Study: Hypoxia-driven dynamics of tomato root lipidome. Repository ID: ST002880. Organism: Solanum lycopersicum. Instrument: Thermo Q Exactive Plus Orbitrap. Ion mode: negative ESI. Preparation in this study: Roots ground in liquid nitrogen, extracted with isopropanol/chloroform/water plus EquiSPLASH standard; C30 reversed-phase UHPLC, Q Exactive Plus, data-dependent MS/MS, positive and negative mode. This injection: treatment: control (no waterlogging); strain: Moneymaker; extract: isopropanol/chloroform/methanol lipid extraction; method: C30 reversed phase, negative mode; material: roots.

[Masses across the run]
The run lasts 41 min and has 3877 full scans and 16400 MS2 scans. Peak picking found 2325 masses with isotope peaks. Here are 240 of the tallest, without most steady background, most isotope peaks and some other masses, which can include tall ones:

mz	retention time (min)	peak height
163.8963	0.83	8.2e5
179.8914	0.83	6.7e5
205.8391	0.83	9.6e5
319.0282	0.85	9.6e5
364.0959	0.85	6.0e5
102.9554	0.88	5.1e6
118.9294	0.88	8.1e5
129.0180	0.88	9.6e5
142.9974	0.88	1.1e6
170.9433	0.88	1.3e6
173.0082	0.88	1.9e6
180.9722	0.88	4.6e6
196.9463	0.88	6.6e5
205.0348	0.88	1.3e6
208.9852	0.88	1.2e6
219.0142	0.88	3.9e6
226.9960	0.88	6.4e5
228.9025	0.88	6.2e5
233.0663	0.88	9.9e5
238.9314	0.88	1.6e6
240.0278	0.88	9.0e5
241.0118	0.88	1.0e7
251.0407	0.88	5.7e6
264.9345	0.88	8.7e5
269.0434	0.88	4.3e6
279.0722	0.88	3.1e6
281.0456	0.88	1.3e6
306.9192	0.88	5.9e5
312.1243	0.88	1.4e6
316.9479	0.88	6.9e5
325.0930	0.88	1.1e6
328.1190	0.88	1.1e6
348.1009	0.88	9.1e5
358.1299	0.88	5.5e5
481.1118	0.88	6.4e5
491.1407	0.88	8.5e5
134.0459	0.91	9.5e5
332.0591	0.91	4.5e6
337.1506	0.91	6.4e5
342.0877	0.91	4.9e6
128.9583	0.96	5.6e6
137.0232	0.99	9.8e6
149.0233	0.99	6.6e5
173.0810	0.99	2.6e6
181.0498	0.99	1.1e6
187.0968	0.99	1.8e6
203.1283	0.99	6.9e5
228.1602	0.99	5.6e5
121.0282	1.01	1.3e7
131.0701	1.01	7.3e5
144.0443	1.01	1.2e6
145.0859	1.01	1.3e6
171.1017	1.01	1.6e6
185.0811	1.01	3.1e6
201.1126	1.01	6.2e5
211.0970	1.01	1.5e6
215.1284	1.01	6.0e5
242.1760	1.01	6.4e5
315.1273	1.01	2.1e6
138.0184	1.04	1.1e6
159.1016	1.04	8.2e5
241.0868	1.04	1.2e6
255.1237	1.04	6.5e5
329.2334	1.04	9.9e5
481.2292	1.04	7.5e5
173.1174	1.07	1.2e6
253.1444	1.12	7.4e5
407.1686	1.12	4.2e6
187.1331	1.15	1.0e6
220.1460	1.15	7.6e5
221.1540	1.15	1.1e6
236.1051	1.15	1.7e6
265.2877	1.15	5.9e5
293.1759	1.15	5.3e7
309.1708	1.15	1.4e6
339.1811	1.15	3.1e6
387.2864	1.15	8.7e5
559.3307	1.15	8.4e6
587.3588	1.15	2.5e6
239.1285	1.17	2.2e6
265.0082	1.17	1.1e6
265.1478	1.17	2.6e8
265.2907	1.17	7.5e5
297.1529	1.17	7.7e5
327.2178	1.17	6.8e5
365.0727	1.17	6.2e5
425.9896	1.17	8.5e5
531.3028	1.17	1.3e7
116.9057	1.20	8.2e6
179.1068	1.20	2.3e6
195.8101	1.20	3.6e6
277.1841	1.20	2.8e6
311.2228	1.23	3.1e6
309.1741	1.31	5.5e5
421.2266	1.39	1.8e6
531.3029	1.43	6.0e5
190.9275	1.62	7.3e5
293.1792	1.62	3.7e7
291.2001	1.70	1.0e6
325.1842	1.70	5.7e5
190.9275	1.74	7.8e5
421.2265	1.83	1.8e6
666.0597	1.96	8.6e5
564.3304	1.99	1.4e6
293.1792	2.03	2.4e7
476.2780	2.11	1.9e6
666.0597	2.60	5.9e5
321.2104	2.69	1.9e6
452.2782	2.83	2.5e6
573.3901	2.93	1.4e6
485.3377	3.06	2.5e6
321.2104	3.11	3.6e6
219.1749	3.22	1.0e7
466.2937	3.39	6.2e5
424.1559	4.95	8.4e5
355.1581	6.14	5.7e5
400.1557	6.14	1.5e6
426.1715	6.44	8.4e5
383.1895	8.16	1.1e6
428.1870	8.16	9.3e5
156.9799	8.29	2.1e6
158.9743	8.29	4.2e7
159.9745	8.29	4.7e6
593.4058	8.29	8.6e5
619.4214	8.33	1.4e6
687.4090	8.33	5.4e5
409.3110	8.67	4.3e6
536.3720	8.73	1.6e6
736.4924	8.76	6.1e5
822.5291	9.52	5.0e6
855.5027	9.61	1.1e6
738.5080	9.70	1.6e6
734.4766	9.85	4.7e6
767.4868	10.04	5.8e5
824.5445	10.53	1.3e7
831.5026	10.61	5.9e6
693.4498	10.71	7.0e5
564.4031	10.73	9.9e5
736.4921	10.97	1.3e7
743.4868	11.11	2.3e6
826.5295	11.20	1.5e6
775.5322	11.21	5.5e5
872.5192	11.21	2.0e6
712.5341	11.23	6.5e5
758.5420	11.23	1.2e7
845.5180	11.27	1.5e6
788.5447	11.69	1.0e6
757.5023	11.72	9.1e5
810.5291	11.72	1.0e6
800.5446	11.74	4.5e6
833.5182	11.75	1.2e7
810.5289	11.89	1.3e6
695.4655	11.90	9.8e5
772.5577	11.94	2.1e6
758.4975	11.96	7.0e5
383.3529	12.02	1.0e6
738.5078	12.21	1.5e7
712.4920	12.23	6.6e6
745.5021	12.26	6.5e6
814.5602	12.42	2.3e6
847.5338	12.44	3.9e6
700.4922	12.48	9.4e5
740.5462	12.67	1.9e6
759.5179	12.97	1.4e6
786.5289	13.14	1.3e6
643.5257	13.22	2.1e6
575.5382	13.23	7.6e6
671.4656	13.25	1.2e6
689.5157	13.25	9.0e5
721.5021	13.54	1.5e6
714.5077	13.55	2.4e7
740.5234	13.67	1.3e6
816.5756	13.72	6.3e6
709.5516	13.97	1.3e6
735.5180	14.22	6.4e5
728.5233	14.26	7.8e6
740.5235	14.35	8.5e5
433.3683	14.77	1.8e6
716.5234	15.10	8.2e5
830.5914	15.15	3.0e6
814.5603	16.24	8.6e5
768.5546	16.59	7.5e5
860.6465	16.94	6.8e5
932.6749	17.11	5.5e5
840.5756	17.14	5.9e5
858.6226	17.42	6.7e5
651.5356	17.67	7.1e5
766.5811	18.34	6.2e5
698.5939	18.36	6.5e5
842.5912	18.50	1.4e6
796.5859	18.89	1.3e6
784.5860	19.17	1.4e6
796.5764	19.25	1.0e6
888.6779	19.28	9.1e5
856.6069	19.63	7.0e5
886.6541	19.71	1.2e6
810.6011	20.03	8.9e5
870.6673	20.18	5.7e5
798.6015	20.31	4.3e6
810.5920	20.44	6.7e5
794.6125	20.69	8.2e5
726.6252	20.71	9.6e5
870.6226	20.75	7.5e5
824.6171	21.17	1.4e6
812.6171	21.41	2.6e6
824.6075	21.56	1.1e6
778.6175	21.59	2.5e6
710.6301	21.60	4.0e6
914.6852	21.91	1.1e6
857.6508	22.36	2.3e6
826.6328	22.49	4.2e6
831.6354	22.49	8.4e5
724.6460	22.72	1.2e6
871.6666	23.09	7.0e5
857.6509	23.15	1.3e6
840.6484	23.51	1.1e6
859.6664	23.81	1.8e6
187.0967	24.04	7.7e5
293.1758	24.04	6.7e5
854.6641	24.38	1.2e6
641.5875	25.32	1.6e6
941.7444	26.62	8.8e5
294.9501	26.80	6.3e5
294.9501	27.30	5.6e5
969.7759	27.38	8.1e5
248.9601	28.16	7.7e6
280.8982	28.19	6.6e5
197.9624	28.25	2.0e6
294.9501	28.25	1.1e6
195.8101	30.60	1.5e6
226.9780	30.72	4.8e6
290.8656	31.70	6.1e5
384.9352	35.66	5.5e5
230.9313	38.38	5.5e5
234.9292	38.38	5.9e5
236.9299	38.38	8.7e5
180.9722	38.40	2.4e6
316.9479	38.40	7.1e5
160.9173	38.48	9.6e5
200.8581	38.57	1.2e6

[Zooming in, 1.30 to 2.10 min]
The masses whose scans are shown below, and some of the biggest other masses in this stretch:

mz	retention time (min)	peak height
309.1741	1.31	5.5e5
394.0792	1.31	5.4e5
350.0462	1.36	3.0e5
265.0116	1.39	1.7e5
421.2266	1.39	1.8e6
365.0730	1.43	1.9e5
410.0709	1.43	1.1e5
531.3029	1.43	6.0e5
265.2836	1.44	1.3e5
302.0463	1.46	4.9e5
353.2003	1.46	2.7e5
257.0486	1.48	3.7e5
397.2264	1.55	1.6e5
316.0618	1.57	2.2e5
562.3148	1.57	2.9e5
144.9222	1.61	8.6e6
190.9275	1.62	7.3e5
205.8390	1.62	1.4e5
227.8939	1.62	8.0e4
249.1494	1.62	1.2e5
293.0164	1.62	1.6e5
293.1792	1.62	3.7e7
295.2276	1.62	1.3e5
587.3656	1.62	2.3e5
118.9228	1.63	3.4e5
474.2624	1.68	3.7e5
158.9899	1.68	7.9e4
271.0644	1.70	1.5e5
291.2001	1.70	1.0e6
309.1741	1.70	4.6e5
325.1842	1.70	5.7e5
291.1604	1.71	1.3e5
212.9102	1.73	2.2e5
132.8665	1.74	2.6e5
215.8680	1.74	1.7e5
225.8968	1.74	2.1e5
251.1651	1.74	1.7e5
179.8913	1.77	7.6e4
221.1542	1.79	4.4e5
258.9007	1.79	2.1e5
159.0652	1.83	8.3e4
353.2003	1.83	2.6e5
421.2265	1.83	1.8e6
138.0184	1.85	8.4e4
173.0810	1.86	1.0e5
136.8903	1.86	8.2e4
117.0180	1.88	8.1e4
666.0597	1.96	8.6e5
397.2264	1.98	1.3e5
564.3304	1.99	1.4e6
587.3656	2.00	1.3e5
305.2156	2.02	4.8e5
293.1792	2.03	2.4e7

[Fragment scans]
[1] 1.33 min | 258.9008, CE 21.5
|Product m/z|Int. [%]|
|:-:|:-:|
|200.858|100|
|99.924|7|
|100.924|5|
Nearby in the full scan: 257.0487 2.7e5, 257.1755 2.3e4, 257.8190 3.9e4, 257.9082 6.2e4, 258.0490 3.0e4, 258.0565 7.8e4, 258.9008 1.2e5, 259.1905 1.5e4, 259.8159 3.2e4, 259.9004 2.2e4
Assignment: Reads as inorganic or metal-containing ion. A better scan would help confirm this.

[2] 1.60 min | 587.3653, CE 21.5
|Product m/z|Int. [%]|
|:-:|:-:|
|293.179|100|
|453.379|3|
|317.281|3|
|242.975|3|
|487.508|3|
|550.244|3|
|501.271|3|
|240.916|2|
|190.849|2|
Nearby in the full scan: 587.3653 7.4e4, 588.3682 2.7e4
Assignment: Ion formula C28H59O8S2-; adduct and structure open. Likely class: Organic sulfuric acids and derivatives. This ion alone may not settle the call.
Fragment ions:
  293.179 C14H29O4S-

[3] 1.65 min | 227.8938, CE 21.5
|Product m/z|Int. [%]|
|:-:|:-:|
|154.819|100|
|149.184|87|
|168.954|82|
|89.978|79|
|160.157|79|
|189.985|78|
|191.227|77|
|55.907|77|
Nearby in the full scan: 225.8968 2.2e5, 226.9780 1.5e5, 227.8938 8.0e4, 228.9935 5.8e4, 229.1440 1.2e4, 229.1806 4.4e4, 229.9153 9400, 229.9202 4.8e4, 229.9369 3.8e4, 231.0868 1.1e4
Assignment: Reads as inorganic or metal-containing ion.

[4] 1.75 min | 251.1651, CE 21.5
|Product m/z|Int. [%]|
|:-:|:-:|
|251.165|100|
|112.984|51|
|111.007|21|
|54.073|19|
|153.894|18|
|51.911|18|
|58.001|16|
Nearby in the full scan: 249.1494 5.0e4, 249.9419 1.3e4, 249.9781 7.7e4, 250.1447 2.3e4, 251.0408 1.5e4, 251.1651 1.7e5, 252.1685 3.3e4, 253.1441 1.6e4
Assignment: Tentative composition C15H23O3-. This ion alone may not settle the call. Much of the strong signal is not assigned to this ion.

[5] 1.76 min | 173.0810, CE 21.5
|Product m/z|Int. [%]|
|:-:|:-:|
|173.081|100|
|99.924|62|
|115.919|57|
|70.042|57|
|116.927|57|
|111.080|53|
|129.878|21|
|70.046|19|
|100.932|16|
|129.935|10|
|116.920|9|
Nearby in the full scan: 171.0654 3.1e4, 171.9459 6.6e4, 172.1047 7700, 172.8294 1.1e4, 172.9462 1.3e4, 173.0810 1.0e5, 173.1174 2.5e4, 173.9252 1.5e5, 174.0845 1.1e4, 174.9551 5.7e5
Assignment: Reads as inorganic or metal-containing ion. A better scan would help confirm this.

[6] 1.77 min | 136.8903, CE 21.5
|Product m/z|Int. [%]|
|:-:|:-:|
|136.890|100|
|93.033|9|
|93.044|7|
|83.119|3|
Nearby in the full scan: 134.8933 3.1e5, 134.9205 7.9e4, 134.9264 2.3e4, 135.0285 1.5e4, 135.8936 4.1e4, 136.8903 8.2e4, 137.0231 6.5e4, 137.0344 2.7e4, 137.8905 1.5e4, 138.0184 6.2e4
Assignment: Reads as inorganic or metal-containing ion. A better scan would help confirm this. The spectrum may be mixed.

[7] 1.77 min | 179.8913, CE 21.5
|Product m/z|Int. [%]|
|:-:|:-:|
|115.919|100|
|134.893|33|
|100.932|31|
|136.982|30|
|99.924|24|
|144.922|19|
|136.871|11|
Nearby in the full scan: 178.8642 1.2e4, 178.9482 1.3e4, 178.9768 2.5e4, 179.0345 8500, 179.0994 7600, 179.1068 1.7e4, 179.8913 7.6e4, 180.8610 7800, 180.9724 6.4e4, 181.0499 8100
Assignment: Reads as inorganic or metal-containing ion.

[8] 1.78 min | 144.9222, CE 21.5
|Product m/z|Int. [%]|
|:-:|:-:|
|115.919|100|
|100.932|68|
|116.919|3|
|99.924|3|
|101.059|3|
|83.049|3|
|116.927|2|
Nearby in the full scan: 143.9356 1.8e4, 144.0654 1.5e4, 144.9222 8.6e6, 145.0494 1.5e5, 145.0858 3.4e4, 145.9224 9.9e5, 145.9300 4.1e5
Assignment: Reads as inorganic or metal-containing ion.

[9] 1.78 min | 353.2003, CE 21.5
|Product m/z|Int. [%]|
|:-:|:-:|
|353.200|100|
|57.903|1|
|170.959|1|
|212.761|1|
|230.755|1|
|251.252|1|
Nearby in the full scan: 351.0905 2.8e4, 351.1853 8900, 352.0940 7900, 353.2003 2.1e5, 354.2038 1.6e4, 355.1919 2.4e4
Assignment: Tentative composition C16H33O6S-. This ion alone may not settle the call.

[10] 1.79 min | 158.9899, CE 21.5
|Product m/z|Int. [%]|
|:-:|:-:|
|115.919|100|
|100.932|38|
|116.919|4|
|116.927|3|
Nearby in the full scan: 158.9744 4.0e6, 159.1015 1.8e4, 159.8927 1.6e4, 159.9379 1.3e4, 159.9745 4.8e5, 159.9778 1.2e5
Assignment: Reads as inorganic or metal-containing ion. The spectrum may be mixed.

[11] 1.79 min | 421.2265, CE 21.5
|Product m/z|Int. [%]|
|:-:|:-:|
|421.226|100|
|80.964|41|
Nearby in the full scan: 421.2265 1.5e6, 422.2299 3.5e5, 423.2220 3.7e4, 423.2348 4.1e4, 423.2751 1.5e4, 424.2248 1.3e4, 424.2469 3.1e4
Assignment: Ion formula C20H37O7S-; adduct and structure open. A better scan would help confirm this.

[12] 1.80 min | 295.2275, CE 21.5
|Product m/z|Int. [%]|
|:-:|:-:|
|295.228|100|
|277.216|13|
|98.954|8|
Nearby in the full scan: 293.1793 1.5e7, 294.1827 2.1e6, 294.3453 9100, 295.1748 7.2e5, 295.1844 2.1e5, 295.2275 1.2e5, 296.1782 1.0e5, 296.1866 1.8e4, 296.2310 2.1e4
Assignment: Tentative composition C18H31O3-. The spectrum may be mixed.

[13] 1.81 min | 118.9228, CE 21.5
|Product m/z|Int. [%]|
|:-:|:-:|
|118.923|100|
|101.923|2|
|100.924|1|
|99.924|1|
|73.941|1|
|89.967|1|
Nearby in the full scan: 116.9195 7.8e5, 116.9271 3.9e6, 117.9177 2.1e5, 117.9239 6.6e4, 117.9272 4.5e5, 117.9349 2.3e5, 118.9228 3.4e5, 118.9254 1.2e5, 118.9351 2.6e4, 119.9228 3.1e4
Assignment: Reads as inorganic or metal-containing ion.

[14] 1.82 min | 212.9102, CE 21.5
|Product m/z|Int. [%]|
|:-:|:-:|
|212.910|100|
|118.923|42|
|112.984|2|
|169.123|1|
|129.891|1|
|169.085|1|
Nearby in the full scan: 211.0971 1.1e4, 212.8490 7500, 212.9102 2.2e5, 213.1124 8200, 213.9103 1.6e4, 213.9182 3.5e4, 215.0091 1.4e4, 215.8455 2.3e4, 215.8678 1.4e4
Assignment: Reads as inorganic or metal-containing ion. A better scan would help confirm this.

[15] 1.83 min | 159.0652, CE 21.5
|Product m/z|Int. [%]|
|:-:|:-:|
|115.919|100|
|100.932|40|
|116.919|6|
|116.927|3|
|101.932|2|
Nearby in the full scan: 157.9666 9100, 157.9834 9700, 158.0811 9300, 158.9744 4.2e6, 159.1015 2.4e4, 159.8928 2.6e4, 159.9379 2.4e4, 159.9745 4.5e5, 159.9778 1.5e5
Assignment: Reads as inorganic or metal-containing ion. The spectrum may be mixed.

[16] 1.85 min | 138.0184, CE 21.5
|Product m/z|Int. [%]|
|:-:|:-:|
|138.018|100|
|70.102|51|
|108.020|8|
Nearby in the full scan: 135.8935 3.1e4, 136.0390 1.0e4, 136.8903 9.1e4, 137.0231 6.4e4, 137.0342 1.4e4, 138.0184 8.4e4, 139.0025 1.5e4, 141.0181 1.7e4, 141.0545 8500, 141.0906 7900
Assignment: Reads as inorganic or metal-containing ion. A better scan would help confirm this.

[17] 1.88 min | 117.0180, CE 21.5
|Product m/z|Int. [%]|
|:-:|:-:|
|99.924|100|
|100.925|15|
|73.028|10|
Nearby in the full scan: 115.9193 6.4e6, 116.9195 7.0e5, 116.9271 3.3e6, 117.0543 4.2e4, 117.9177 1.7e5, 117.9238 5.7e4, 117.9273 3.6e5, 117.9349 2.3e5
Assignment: Reads as inorganic or metal-containing ion. The spectrum may be mixed.

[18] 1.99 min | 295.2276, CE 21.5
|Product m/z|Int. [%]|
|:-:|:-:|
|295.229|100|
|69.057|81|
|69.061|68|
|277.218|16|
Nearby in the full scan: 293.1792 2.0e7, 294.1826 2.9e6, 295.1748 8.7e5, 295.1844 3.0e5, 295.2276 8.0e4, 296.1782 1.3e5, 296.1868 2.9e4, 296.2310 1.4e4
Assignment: Ion formula C18H31O3-; adduct and structure open. A better scan would help confirm this. The spectrum may be mixed.

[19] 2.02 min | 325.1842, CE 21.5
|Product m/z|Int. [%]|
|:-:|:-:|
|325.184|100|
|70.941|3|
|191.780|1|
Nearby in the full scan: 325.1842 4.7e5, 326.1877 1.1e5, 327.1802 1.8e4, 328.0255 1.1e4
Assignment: Ion formula C18H29O3S-; adduct and structure open. A better scan would help confirm this.

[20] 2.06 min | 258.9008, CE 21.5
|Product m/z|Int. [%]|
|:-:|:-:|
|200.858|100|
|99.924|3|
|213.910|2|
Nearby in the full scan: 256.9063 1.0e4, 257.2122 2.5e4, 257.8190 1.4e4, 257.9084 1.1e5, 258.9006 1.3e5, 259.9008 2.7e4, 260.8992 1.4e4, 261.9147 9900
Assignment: Reads as inorganic or metal-containing ion. A better scan would help confirm this.

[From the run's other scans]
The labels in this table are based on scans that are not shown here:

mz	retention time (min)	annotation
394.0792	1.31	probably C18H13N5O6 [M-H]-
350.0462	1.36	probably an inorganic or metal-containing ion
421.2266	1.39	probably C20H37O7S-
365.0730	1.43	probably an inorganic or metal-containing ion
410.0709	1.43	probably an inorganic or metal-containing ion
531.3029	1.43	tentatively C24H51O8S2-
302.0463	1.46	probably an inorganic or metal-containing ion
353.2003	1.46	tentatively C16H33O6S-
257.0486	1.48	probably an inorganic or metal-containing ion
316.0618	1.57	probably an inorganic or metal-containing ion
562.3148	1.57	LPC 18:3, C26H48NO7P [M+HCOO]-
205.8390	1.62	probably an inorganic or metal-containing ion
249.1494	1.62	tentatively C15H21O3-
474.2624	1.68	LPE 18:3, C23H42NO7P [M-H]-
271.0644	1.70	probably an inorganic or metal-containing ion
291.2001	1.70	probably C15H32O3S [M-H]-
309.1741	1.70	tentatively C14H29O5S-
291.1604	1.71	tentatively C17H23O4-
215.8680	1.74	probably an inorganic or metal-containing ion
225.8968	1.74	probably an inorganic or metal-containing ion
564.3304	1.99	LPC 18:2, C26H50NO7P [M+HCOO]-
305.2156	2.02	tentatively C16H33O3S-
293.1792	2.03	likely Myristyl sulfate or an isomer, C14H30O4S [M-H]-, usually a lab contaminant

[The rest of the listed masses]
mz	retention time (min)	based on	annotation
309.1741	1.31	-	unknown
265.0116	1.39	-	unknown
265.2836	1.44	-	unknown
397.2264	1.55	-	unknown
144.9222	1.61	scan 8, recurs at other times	probably an inorganic or metal-containing ion (perhaps background, or a peak's tail)
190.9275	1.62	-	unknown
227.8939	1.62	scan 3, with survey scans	probably an isotope peak of 225.8968
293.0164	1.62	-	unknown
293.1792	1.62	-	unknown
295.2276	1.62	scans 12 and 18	tentatively C18H31O3- (the spectrum may be mixed)
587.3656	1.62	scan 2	probably C28H59O8S2-
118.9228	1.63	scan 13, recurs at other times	probably an inorganic or metal-containing ion (perhaps background, or a peak's tail)
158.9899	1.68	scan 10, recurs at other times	probably an inorganic or metal-containing ion (perhaps background, or a peak's tail)
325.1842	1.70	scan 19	probably C18H29O3S-
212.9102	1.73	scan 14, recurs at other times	probably an inorganic or metal-containing ion (perhaps background, or a peak's tail)
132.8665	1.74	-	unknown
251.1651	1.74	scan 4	tentatively C15H23O3- (the spectrum may be mixed)
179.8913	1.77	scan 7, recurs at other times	probably an inorganic or metal-containing ion (perhaps background, or a peak's tail)
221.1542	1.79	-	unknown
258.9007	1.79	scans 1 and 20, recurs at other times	probably an inorganic or metal-containing ion (perhaps background, or a peak's tail)
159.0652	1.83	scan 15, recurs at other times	probably an inorganic or metal-containing ion (perhaps background, or a peak's tail)
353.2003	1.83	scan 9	tentatively C16H33O6S-
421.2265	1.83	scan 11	probably C20H37O7S-
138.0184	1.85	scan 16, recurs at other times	probably an inorganic or metal-containing ion (perhaps background, or a peak's tail)
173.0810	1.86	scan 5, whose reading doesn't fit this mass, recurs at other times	unknown (perhaps background, or a peak's tail)
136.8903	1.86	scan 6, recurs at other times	probably an inorganic or metal-containing ion (perhaps background, or a peak's tail)
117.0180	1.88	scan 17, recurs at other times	probably an inorganic or metal-containing ion (perhaps background, or a peak's tail)
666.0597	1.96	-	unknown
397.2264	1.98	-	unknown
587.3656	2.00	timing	probably [2M-H]- of the molecule that gives 293.1792 (likely Myristyl sulfate or an isomer), usually a lab contaminant

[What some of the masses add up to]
- At 2.03 min, 2 masses probably come from one molecule, likely Myristyl sulfate or an isomer (C14H30O4S), usually a lab contaminant: 293.1792 [M-H]- and 587.3656 [2M-H]-.